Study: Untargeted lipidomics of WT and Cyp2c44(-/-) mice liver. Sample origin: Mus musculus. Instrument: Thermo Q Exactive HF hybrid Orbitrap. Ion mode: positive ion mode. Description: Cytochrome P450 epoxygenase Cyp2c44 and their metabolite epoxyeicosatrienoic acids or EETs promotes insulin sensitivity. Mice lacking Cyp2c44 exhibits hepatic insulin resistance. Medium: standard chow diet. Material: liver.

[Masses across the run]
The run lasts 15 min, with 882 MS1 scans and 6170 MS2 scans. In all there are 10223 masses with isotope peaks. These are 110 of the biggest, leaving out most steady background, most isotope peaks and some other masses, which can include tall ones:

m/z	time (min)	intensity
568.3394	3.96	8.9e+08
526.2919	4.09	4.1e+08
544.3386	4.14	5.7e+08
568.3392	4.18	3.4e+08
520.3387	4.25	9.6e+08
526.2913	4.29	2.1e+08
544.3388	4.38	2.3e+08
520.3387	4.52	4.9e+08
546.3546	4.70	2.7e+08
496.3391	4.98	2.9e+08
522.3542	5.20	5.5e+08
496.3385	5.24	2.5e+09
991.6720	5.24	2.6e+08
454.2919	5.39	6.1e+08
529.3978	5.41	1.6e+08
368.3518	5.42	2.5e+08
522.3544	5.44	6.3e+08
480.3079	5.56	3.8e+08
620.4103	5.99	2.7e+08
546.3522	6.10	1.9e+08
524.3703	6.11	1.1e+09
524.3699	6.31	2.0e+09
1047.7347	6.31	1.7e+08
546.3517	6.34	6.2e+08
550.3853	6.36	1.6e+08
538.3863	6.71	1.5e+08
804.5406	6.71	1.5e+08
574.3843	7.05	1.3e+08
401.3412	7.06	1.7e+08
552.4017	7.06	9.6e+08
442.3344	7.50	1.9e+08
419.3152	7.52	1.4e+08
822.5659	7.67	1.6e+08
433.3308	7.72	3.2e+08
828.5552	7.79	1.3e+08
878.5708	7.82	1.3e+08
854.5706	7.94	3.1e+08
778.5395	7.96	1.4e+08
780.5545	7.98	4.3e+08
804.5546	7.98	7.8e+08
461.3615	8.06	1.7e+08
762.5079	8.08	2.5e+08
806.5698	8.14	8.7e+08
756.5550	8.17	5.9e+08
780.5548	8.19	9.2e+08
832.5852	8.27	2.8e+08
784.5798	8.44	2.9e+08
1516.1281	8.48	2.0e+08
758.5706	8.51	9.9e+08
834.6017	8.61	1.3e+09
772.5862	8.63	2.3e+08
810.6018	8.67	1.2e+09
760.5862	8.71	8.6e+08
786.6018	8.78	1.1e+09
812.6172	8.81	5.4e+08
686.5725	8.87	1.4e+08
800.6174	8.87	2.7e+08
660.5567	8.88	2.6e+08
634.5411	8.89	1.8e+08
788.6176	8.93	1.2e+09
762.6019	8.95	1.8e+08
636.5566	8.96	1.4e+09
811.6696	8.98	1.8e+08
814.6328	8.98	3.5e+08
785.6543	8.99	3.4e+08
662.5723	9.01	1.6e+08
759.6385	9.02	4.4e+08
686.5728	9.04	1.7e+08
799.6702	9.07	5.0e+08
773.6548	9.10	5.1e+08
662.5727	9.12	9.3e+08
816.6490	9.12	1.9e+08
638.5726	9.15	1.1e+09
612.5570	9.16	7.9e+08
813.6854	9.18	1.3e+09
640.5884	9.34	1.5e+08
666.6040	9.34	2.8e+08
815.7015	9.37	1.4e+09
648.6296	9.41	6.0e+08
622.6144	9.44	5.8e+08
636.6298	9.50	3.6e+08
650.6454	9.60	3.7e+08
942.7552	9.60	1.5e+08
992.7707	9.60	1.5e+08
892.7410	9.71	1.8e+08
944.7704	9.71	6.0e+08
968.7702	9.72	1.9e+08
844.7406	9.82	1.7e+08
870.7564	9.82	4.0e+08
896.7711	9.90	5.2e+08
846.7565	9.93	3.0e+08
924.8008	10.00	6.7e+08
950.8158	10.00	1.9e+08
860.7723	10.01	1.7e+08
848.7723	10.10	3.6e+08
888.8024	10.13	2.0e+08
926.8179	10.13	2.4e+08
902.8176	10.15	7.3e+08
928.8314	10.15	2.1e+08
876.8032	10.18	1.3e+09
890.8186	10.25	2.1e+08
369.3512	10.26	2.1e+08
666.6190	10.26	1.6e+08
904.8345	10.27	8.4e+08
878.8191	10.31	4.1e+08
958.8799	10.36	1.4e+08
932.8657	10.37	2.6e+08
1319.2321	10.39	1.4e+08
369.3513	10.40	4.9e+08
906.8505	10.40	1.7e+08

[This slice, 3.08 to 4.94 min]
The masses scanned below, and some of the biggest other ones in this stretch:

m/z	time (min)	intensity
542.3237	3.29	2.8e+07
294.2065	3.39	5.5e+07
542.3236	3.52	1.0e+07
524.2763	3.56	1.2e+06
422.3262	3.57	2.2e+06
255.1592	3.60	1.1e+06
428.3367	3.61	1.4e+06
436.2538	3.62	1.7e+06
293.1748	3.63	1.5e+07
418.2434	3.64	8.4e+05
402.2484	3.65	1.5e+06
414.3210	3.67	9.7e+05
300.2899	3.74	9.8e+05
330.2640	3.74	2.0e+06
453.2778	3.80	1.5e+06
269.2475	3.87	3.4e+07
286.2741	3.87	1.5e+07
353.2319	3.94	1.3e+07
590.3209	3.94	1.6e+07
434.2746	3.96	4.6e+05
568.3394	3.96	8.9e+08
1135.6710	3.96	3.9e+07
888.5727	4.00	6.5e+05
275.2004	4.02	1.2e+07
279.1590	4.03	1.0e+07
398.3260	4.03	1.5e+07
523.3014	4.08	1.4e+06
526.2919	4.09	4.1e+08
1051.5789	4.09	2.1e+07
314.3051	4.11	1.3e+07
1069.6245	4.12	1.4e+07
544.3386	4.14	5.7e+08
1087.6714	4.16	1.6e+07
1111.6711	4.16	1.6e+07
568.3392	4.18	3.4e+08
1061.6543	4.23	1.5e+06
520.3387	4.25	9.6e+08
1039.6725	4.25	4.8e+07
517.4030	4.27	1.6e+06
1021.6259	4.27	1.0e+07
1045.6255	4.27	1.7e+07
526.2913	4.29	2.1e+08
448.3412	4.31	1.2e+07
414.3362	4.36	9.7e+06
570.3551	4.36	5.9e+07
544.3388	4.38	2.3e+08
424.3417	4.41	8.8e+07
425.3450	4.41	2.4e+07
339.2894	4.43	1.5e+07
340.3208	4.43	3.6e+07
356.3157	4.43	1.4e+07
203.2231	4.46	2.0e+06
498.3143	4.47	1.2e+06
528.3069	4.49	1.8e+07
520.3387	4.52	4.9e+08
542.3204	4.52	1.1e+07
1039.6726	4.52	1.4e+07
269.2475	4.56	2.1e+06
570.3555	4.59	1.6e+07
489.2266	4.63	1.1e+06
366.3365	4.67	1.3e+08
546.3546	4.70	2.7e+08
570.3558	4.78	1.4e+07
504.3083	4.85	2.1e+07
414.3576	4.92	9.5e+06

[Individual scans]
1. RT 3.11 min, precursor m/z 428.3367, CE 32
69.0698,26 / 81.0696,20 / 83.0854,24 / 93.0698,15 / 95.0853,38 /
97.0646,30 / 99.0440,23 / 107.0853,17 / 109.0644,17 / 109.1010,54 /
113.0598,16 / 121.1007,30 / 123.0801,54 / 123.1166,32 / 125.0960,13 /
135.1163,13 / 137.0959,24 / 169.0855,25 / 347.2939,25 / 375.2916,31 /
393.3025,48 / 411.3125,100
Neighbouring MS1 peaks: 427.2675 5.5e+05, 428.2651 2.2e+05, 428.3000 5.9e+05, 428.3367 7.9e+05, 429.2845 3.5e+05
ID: Ion C24H46NO5+, likely [M+NH4]+ of C24H42O5; structure open.
Assigned peaks:
- m/z 411.3125 C24H43O5+
- m/z 347.2939 C23H39O2+
- m/z 169.0855 C9H13O3+
- m/z 137.0959 C9H13O+
- m/z 135.1163 C10H15+
- m/z 125.0960 C8H13O+
- m/z 113.0598 C6H9O2+
- m/z 109.1010 C8H13+
- m/z 109.0644 C7H9O+
- m/z 107.0853 C8H11+
- m/z 99.0440 C5H7O2+
- m/z 97.0646 C6H9O+
- m/z 95.0853 C7H11+
- m/z 93.0698 C7H9+
- m/z 83.0854 C6H11+
- m/z 81.0696 C6H9+
- m/z 69.0698 C5H9+

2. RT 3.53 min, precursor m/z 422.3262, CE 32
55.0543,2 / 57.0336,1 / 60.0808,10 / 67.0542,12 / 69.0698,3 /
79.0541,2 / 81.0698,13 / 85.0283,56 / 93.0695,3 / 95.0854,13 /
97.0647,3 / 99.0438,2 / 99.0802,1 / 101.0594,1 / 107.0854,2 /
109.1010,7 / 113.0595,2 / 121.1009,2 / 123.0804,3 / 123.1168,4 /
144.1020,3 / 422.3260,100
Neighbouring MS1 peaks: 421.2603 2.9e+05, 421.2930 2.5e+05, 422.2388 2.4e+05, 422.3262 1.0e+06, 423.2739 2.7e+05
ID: CAR 18:3, C25H43NO4, [M+H]+; acylcarnitine by its class-specific fragments.
Assigned peaks:
- m/z 422.3260 C25H44NO4+ (precursor)
- m/z 144.1020 C7H14NO2+
- m/z 109.1010 C8H13+
- m/z 97.0647 C6H9O+
- m/z 95.0854 C7H11+
- m/z 93.0695 C7H9+
- m/z 85.0283 C4H5O2+
- m/z 81.0698 C6H9+
- m/z 69.0698 C5H9+
- m/z 67.0542 C5H7+
- m/z 60.0808 C3H10N+
- m/z 55.0543 C4H7+

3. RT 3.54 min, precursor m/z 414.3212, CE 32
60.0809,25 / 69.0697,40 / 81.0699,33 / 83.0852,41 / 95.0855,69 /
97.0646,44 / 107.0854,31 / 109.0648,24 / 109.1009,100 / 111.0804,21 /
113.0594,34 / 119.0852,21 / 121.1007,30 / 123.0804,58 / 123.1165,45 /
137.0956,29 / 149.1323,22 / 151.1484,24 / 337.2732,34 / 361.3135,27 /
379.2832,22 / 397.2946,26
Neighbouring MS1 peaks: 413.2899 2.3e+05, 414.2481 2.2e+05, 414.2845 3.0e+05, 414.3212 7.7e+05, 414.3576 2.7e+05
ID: Best ion formula, uncertain: C23H44NO5+. The spectrum may be mixed.
Assigned peaks:
- m/z 397.2946 C23H41O5+
- m/z 379.2832 C23H39O4+
- m/z 337.2732 C21H37O3+
- m/z 151.1484 C11H19+
- m/z 149.1323 C11H17+
- m/z 137.0956 C9H13O+
- m/z 119.0852 C9H11+
- m/z 113.0594 C6H9O2+
- m/z 111.0804 C7H11O+
- m/z 109.1009 C8H13+
- m/z 109.0648 C7H9O+
- m/z 107.0854 C8H11+
- m/z 97.0646 C6H9O+
- m/z 95.0855 C7H11+
- m/z 83.0852 C6H11+
- m/z 81.0699 C6H9+
- m/z 69.0697 C5H9+

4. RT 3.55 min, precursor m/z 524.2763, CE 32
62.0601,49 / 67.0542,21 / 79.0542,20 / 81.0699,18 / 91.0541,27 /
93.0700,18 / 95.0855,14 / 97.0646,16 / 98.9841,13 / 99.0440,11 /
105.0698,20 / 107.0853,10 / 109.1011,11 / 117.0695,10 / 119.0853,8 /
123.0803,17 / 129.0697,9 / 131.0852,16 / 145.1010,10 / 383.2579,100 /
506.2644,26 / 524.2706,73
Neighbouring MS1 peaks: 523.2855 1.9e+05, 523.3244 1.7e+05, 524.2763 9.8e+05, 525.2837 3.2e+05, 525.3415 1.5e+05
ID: Losses from the precursor: H2O to 506.2644, C2H8NO4P to 383.2579. Formula candidates: C27H43NO7P+, score 0.62; C29H38N3O6+, score 0.22; C25H44NNaO7P+, score 0.14. The first would be C27H42NO7P as [M+H]+. If C27H43NO7P+: assigned ions: 506.2644 C27H41NO6P+, 383.2579 C25H35O3+, 145.1010 C11H13+, 131.0852 C10H11+, 129.0697 C10H9+, 119.0853 C9H11+, 117.0695 C9H9+, 109.1011 C8H13+, 107.0853 C8H11+, 105.0698 C8H9+, 99.0440 C5H7O2+, 98.9841 H4O4P+, 97.0646 C6H9O+, 95.0855 C7H11+, 93.0700 C7H9+, 91.0541 C7H7+, 81.0699 C6H9+, 79.0542 C6H7+, 67.0542 C5H7+, 62.0601 C2H8NO+. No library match.

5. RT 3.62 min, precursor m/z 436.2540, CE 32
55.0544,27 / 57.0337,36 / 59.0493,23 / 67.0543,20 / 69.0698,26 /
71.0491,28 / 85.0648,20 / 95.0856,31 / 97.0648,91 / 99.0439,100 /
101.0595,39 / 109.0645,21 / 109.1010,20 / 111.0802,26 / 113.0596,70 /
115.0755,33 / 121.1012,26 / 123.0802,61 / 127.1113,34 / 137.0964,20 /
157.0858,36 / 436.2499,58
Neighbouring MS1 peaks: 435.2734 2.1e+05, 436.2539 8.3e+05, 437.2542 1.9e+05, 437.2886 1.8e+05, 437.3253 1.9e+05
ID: Ion C20H38NO9+, likely [M+NH4]+ of C20H34O9; structure open.
Assigned peaks:
- m/z 436.2499 C20H38NO9+ (precursor)
- m/z 157.0858 C8H13O3+
- m/z 137.0964 C9H13O+
- m/z 127.1113 C8H15O+
- m/z 115.0755 C6H11O2+
- m/z 113.0596 C6H9O2+
- m/z 111.0802 C7H11O+
- m/z 109.1010 C8H13+
- m/z 109.0645 C7H9O+
- m/z 101.0595 C5H9O2+
- m/z 99.0439 C5H7O2+
- m/z 97.0648 C6H9O+
- m/z 95.0856 C7H11+
- m/z 85.0648 C5H9O+
- m/z 71.0491 C4H7O+
- m/z 69.0698 C5H9+
- m/z 67.0543 C5H7+
- m/z 59.0493 C3H7O+
- m/z 57.0337 C3H5O+
- m/z 55.0544 C4H7+

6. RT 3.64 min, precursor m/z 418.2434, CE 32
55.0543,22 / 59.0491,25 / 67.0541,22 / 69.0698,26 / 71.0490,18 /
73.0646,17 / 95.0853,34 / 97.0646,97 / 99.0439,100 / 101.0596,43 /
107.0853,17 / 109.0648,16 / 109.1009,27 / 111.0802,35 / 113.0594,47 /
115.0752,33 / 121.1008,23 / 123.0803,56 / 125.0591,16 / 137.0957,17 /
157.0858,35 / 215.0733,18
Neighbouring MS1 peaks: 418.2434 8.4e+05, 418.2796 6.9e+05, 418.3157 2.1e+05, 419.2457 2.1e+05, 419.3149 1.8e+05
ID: Best ion formula, uncertain: C20H36NO8+. The spectrum may be mixed.
Assigned peaks:
- m/z 157.0858 C8H13O3+
- m/z 137.0957 C9H13O+
- m/z 125.0591 C7H9O2+
- m/z 115.0752 C6H11O2+
- m/z 113.0594 C6H9O2+
- m/z 111.0802 C7H11O+
- m/z 109.1009 C8H13+
- m/z 109.0648 C7H9O+
- m/z 107.0853 C8H11+
- m/z 101.0596 C5H9O2+
- m/z 99.0439 C5H7O2+
- m/z 97.0646 C6H9O+
- m/z 95.0853 C7H11+
- m/z 73.0646 C4H9O+
- m/z 71.0490 C4H7O+
- m/z 69.0698 C5H9+
- m/z 67.0541 C5H7+
- m/z 59.0491 C3H7O+
- m/z 55.0543 C4H7+

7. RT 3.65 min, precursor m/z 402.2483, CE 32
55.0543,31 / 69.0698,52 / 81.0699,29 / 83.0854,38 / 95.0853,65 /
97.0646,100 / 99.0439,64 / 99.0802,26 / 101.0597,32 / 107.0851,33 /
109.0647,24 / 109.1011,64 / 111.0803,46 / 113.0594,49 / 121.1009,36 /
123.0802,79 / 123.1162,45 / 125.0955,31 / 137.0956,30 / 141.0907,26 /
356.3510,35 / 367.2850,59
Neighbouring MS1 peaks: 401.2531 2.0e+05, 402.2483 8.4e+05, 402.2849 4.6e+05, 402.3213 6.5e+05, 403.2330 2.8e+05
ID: Best ion formula, uncertain: C20H36NO7+. The spectrum may be mixed.
Assigned peaks:
- m/z 141.0907 C8H13O2+
- m/z 137.0956 C9H13O+
- m/z 125.0955 C8H13O+
- m/z 113.0594 C6H9O2+
- m/z 111.0803 C7H11O+
- m/z 109.1011 C8H13+
- m/z 109.0647 C7H9O+
- m/z 107.0851 C8H11+
- m/z 101.0597 C5H9O2+
- m/z 99.0802 C6H11O+
- m/z 99.0439 C5H7O2+
- m/z 97.0646 C6H9O+
- m/z 95.0853 C7H11+
- m/z 83.0854 C6H11+
- m/z 81.0699 C6H9+
- m/z 69.0698 C5H9+
- m/z 55.0543 C4H7+

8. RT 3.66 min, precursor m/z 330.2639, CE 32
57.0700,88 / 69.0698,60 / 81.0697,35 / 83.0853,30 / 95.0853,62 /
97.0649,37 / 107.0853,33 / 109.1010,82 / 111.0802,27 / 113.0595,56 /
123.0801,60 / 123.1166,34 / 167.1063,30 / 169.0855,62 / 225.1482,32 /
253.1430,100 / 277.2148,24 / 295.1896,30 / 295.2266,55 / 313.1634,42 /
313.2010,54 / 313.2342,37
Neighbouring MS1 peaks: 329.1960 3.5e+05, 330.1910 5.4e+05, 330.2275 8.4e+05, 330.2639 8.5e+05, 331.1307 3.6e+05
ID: Ion C18H36NO4+, likely [M+NH4]+ of C18H32O4; structure open. The spectrum may be mixed.
Assigned peaks:
- m/z 295.2266 C18H31O3+
- m/z 277.2148 C18H29O2+
- m/z 169.0855 C9H13O3+
- m/z 167.1063 C10H15O2+
- m/z 113.0595 C6H9O2+
- m/z 111.0802 C7H11O+
- m/z 109.1010 C8H13+
- m/z 107.0853 C8H11+
- m/z 97.0649 C6H9O+
- m/z 95.0853 C7H11+
- m/z 83.0853 C6H11+
- m/z 81.0697 C6H9+
- m/z 69.0698 C5H9+
- m/z 57.0700 C4H9+

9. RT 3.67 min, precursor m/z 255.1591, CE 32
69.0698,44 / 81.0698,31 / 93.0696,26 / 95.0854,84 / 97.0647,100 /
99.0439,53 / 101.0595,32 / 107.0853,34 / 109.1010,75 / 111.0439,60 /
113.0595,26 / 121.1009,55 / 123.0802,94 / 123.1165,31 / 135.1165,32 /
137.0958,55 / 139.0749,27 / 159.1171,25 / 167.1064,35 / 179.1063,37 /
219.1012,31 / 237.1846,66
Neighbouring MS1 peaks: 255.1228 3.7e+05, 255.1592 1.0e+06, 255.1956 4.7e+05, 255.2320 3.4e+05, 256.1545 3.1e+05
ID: Ion C14H23O4+, likely [M+H]+ of C14H22O4; structure open. The spectrum may be mixed.
Assigned peaks:
- m/z 179.1063 C11H15O2+
- m/z 167.1064 C10H15O2+
- m/z 159.1171 C12H15+
- m/z 139.0749 C8H11O2+
- m/z 137.0958 C9H13O+
- m/z 135.1165 C10H15+
- m/z 113.0595 C6H9O2+
- m/z 111.0439 C6H7O2+
- m/z 109.1010 C8H13+
- m/z 107.0853 C8H11+
- m/z 101.0595 C5H9O2+
- m/z 99.0439 C5H7O2+
- m/z 97.0647 C6H9O+
- m/z 95.0854 C7H11+
- m/z 93.0696 C7H9+
- m/z 81.0698 C6H9+
- m/z 69.0698 C5H9+

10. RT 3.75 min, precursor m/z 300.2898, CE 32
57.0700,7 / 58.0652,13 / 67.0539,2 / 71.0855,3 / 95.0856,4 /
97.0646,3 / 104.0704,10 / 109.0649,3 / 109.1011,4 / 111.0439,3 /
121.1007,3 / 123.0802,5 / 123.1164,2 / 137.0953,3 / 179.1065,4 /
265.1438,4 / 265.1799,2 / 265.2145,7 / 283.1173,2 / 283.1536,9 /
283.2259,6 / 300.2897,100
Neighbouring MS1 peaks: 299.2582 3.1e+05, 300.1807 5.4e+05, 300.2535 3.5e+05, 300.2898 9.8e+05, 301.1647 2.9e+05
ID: Ion C18H38NO2+, likely [M+H]+ of C18H37NO2; structure open. The spectrum may be mixed.
Assigned peaks:
- m/z 300.2897 C18H38NO2+ (precursor)
- m/z 137.0953 C9H13O+
- m/z 109.1011 C8H13+
- m/z 109.0649 C7H9O+
- m/z 104.0704 C4H10NO2+
- m/z 97.0646 C6H9O+
- m/z 95.0856 C7H11+
- m/z 71.0855 C5H11+
- m/z 67.0539 C5H7+
- m/z 58.0652 C3H8N+
- m/z 57.0700 C4H9+

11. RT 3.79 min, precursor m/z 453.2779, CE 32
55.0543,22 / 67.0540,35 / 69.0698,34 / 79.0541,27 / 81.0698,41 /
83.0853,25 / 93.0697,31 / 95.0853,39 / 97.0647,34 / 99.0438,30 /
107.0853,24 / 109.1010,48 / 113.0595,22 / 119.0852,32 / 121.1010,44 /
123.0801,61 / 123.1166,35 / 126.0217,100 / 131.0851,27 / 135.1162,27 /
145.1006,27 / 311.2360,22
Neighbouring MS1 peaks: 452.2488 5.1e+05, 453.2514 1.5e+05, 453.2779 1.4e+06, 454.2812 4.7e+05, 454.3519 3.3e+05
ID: Best ion formula, uncertain: C20H41N2O9+. This ion alone may not settle the call.
Assigned peaks:
- m/z 145.1006 C11H13+
- m/z 135.1162 C10H15+
- m/z 131.0851 C10H11+
- m/z 119.0852 C9H11+
- m/z 113.0595 C6H9O2+
- m/z 109.1010 C8H13+
- m/z 107.0853 C8H11+
- m/z 99.0438 C5H7O2+
- m/z 97.0647 C6H9O+
- m/z 95.0853 C7H11+
- m/z 93.0697 C7H9+
- m/z 83.0853 C6H11+
- m/z 81.0698 C6H9+
- m/z 79.0541 C6H7+
- m/z 69.0698 C5H9+
- m/z 67.0540 C5H7+
- m/z 55.0543 C4H7+

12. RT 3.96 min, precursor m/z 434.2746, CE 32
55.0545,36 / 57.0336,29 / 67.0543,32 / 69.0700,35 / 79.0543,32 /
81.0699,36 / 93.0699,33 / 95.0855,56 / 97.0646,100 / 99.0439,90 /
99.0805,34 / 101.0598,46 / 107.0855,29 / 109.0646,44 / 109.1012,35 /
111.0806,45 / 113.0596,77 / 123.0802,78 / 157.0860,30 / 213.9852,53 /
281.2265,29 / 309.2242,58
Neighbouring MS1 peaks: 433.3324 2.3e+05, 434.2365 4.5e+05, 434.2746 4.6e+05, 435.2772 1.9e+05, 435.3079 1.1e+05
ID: Ion C21H40NO8+, likely [M+NH4]+ of C21H36O8; structure open.
Assigned peaks:
- m/z 157.0860 C8H13O3+
- m/z 113.0596 C6H9O2+
- m/z 111.0806 C7H11O+
- m/z 109.1012 C8H13+
- m/z 109.0646 C7H9O+
- m/z 107.0855 C8H11+
- m/z 101.0598 C5H9O2+
- m/z 99.0805 C6H11O+
- m/z 99.0439 C5H7O2+
- m/z 97.0646 C6H9O+
- m/z 95.0855 C7H11+
- m/z 93.0699 C7H9+
- m/z 81.0699 C6H9+
- m/z 79.0543 C6H7+
- m/z 69.0700 C5H9+
- m/z 67.0543 C5H7+
- m/z 57.0336 C3H5O+
- m/z 55.0545 C4H7+

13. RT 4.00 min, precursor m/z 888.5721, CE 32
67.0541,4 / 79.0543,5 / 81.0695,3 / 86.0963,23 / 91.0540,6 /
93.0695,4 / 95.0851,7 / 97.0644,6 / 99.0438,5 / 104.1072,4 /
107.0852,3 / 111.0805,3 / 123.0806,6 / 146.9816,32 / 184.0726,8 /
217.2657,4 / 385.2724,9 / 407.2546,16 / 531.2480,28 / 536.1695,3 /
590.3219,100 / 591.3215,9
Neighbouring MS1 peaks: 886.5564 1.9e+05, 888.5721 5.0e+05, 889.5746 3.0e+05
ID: Fragments with one fitting formula: 95.0851 C7H11+, 91.0540 C7H7+, 86.0963 C5H12N+, 79.0543 C6H7+. No confident formula. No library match.

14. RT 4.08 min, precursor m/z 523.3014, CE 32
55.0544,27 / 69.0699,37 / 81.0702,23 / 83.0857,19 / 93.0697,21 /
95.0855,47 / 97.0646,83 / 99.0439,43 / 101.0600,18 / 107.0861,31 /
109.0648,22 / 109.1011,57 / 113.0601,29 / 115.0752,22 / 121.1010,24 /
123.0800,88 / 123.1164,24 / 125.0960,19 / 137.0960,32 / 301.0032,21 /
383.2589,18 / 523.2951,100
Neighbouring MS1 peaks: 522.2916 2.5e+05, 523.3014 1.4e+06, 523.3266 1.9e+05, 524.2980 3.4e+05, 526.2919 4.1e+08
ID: Fragments with one fitting formula: 113.0601 C6H9O2+, 109.1011 C8H13+, 107.0861 C8H11+, 101.0600 C5H9O2+, 95.0855 C7H11+, 93.0697 C7H9+, 83.0857 C6H11+, 81.0702 C6H9+, 69.0699 C5H9+, 55.0544 C4H7+. Formula candidates: C25H48O9P+, score 0.11; C27H43N2O8+, score 0.08. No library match.

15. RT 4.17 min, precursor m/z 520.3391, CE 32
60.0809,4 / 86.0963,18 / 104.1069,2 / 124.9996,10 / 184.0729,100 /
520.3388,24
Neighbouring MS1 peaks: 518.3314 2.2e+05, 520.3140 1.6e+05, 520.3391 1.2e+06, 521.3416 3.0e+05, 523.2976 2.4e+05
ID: LPC 18:2, C26H50NO7P, [M+H]+; lysophosphatidylcholine by its class-specific fragments.
Assigned peaks:
- m/z 520.3388 C26H51NO7P+ (precursor)
- m/z 184.0729 C5H15NO4P+
- m/z 124.9996 C2H6O4P+
- m/z 86.0963 C5H12N+

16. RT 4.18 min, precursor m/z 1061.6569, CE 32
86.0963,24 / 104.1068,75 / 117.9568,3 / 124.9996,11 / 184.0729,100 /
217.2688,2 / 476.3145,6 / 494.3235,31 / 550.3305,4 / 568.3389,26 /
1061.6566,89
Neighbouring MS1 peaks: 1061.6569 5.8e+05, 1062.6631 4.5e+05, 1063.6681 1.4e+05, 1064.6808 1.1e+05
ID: Appears at about the same time as scan 15, and together they fit one molecule, C26H50NO7P, as [M+H]+ there and [2M+Na]+ here. The ion is then C52H100N2NaO14P2+.
Assigned peaks:
- m/z 1061.6566 C52H100N2NaO14P2+ (precursor)
- m/z 104.1068 C5H14NO+
- m/z 86.0963 C5H12N+

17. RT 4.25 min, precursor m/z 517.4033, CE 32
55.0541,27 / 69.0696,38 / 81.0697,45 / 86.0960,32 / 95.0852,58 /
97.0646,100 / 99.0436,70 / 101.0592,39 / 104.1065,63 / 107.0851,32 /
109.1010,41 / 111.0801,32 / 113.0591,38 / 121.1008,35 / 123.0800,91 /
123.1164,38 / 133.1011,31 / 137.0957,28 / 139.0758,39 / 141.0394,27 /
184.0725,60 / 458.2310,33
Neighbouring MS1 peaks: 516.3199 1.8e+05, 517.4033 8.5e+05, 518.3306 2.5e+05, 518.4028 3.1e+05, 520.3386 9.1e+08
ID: Fragments with one fitting formula: 133.1011 C10H13+, 109.1010 C8H13+, 107.0851 C8H11+, 104.1065 C5H14NO+, 95.0852 C7H11+, 86.0960 C5H12N+, 81.0697 C6H9+, 69.0696 C5H9+, 55.0541 C4H7+. Possible markers: 104.1065 (choline). Formula candidates: C28H57N2O4S+, score 0.30; C31H53N2O4+, score 0.08. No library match.

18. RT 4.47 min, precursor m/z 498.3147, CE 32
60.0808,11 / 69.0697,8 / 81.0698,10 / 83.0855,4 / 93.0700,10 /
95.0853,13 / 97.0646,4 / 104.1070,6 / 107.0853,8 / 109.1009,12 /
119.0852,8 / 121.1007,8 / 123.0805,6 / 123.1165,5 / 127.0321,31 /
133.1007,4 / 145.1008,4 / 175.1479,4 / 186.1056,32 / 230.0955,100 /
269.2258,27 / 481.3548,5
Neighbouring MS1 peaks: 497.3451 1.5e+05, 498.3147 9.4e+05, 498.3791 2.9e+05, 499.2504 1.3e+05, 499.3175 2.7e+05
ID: Fragments with one fitting formula: 119.0852 C9H11+, 109.1009 C8H13+, 107.0853 C8H11+, 104.1070 C5H14NO+, 95.0853 C7H11+, 93.0700 C7H9+, 81.0698 C6H9+, 69.0697 C5H9+, 60.0808 C3H10N+. Formula candidates: C29H44N3O2S+, score 0.08. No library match.

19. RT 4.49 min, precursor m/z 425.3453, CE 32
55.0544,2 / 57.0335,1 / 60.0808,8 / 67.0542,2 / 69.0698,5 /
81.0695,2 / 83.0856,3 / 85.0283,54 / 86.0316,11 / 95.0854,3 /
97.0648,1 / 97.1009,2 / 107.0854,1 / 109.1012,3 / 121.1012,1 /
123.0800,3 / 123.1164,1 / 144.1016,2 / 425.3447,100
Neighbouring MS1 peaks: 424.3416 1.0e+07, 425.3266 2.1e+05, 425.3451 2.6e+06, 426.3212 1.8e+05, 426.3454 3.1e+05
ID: Ion formula C25H46NO4+; adduct and structure open. The selected precursor is its M+1 isotope peak.

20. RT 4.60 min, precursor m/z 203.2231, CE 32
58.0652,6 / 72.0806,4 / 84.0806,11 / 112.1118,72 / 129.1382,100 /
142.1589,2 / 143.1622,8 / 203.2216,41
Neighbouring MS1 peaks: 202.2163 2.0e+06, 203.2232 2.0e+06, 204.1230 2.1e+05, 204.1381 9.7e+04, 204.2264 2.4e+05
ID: Ion C10H27N4+, likely [M+H]+ of C10H26N4; structure open.
Assigned peaks:
- m/z 203.2216 C10H27N4+ (precursor)
- m/z 129.1382 C7H17N2+
- m/z 84.0806 C5H10N+
- m/z 58.0652 C3H8N+

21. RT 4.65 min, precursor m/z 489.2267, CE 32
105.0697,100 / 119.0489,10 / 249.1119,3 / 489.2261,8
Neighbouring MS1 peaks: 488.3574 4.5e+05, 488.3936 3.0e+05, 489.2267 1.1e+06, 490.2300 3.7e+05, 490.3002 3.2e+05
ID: Best ion formula, uncertain: C30H33O6+. This ion alone may not settle the call.
Assigned peaks:
- m/z 489.2261 C30H33O6+ (precursor)
- m/z 119.0489 C8H7O+
- m/z 105.0697 C8H9+

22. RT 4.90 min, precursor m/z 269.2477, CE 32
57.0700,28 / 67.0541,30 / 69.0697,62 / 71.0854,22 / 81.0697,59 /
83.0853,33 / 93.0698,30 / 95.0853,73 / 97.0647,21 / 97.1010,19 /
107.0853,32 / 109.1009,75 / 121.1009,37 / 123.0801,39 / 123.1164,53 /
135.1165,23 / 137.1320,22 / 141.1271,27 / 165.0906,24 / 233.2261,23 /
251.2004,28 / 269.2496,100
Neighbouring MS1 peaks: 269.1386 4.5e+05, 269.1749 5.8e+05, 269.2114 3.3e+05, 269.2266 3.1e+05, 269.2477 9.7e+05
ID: Losses from the precursor: 2 H2O to 233.2261. Formula candidates: C17H33O2+, score 0.91. The first would be C17H32O2 as [M+H]+. If C17H33O2+: fragment formulas: 233.2261 C17H29+, 141.1271 C9H17O+, 137.1320 C10H17+, 135.1165 C10H15+, 109.1009 C8H13+, 107.0853 C8H11+, 97.1010 C7H13+, 97.0647 C6H9O+, 95.0853 C7H11+, 93.0698 C7H9+, 83.0853 C6H11+, 81.0697 C6H9+, 71.0854 C5H11+, 69.0697 C5H9+, 67.0541 C5H7+, 57.0700 C4H9+. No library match. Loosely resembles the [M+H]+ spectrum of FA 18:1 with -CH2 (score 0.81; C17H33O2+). The spectrum may be mixed.

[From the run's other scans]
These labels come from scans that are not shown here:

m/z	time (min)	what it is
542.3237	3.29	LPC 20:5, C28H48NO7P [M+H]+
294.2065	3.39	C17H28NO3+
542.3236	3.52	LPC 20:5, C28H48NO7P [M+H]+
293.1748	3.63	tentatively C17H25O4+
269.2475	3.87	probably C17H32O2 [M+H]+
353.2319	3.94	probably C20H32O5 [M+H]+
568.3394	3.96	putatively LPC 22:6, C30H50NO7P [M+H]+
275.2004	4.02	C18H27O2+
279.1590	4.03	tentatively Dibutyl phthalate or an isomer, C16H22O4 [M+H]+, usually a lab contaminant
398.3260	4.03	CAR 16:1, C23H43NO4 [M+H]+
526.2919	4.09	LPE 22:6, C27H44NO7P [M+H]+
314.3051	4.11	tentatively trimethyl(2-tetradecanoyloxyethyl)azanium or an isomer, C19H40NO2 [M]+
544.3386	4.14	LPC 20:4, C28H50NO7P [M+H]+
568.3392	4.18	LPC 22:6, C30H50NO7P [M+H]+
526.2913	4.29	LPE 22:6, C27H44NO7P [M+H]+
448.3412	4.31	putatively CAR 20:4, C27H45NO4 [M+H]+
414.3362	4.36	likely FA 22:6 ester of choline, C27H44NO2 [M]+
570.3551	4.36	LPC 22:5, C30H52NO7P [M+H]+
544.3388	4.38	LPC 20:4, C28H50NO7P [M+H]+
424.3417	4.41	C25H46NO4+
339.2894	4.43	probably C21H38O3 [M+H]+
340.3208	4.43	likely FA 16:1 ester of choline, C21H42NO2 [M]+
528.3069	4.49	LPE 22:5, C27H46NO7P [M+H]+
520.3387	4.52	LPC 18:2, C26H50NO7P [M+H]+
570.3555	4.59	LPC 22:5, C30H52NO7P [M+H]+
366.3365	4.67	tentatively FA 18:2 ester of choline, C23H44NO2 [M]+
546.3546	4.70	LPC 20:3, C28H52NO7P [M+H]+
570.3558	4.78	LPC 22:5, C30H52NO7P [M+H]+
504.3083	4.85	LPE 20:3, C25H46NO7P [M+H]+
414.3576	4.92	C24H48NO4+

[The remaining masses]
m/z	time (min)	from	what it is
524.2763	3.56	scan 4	unknown
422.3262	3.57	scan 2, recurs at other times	CAR 18:3, C25H43NO4 [M+H]+ (perhaps background, or a peak's tail)
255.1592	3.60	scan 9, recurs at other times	probably C14H22O4 [M+H]+ (the spectrum may be mixed) (perhaps background, or a peak's tail)
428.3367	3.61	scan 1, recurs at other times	probably C24H42O5 [M+NH4]+ (perhaps background, or a peak's tail)
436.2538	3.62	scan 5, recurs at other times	probably C20H34O9 [M+NH4]+ (perhaps background, or a peak's tail)
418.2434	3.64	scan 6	tentatively C20H36NO8+ (the spectrum may be mixed)
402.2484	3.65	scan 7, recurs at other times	tentatively C20H36NO7+ (the spectrum may be mixed) (perhaps background, or a peak's tail)
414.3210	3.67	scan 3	tentatively C23H44NO5+ (the spectrum may be mixed)
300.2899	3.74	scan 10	probably C18H37NO2 [M+H]+ (the spectrum may be mixed)
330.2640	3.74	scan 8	probably C18H32O4 [M+NH4]+ (the spectrum may be mixed)
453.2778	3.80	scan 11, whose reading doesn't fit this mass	unknown
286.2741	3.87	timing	probably [M+NH4]+ of the molecule that gives 269.2475 (C17H32O2)
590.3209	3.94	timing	probably [M+Na]+ of the molecule that gives 568.3394 (putatively LPC 22:6)
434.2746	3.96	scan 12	probably C21H36O8 [M+NH4]+
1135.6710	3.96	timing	probably [2M+H]+ of the molecule that gives 568.3394 (putatively LPC 22:6)
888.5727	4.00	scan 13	unknown
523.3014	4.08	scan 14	unknown
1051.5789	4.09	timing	probably [2M+H]+ of the molecule that gives 526.2919 (LPE 22:6)
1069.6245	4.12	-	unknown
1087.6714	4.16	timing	probably [2M+H]+ of the molecule that gives 544.3386 (LPC 20:4)
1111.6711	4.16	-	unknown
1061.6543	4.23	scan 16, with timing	probably [2M+Na]+ of the molecule that gives 520.3387 (LPC 18:2)
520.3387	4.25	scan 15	LPC 18:2, C26H50NO7P [M+H]+
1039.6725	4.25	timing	probably [2M+H]+ of the molecule that gives 520.3387 (LPC 18:2)
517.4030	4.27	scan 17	unknown
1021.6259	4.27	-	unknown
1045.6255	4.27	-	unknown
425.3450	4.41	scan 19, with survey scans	probably an isotope peak of 424.3417
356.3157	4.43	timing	probably [M+NH4]+ of the molecule that gives 339.2894 (C21H38O3)
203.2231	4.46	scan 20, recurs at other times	probably C10H26N4 [M+H]+ (perhaps background, or a peak's tail)
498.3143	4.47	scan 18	unknown
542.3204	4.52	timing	probably [M+Na]+ of the molecule that gives 520.3387 (LPC 18:2)
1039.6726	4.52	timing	probably [2M+H]+ of the molecule that gives 520.3387 (LPC 18:2)
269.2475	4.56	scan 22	unknown
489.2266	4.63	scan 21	tentatively C30H33O6+

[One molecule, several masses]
- At 3.87 min, 2 masses probably come from one molecule, C17H32O2: 269.2475 [M+H]+ and 286.2741 [M+NH4]+.
- At 3.96 min, 3 masses probably come from one molecule, putatively LPC 22:6 (C30H50NO7P): 568.3394 [M+H]+, 590.3209 [M+Na]+ and 1135.6710 [2M+H]+.
- At 4.09 min, 2 masses probably come from one molecule, LPE 22:6 (C27H44NO7P): 526.2919 [M+H]+ and 1051.5789 [2M+H]+.
- At 4.14 min, 2 masses probably come from one molecule, LPC 20:4 (C28H50NO7P): 544.3386 [M+H]+ and 1087.6714 [2M+H]+.
- At 4.25 min, 3 masses probably come from one molecule, LPC 18:2 (C26H50NO7P): 520.3387 [M+H]+, 1039.6725 [2M+H]+ and 1061.6543 [2M+Na]+.
- At 4.43 min, 2 masses probably come from one molecule, C21H38O3: 339.2894 [M+H]+ and 356.3157 [M+NH4]+.
- At 4.52 min, 3 masses probably come from one molecule, LPC 18:2 (C26H50NO7P): 520.3387 [M+H]+, 542.3204 [M+Na]+ and 1039.6726 [2M+H]+.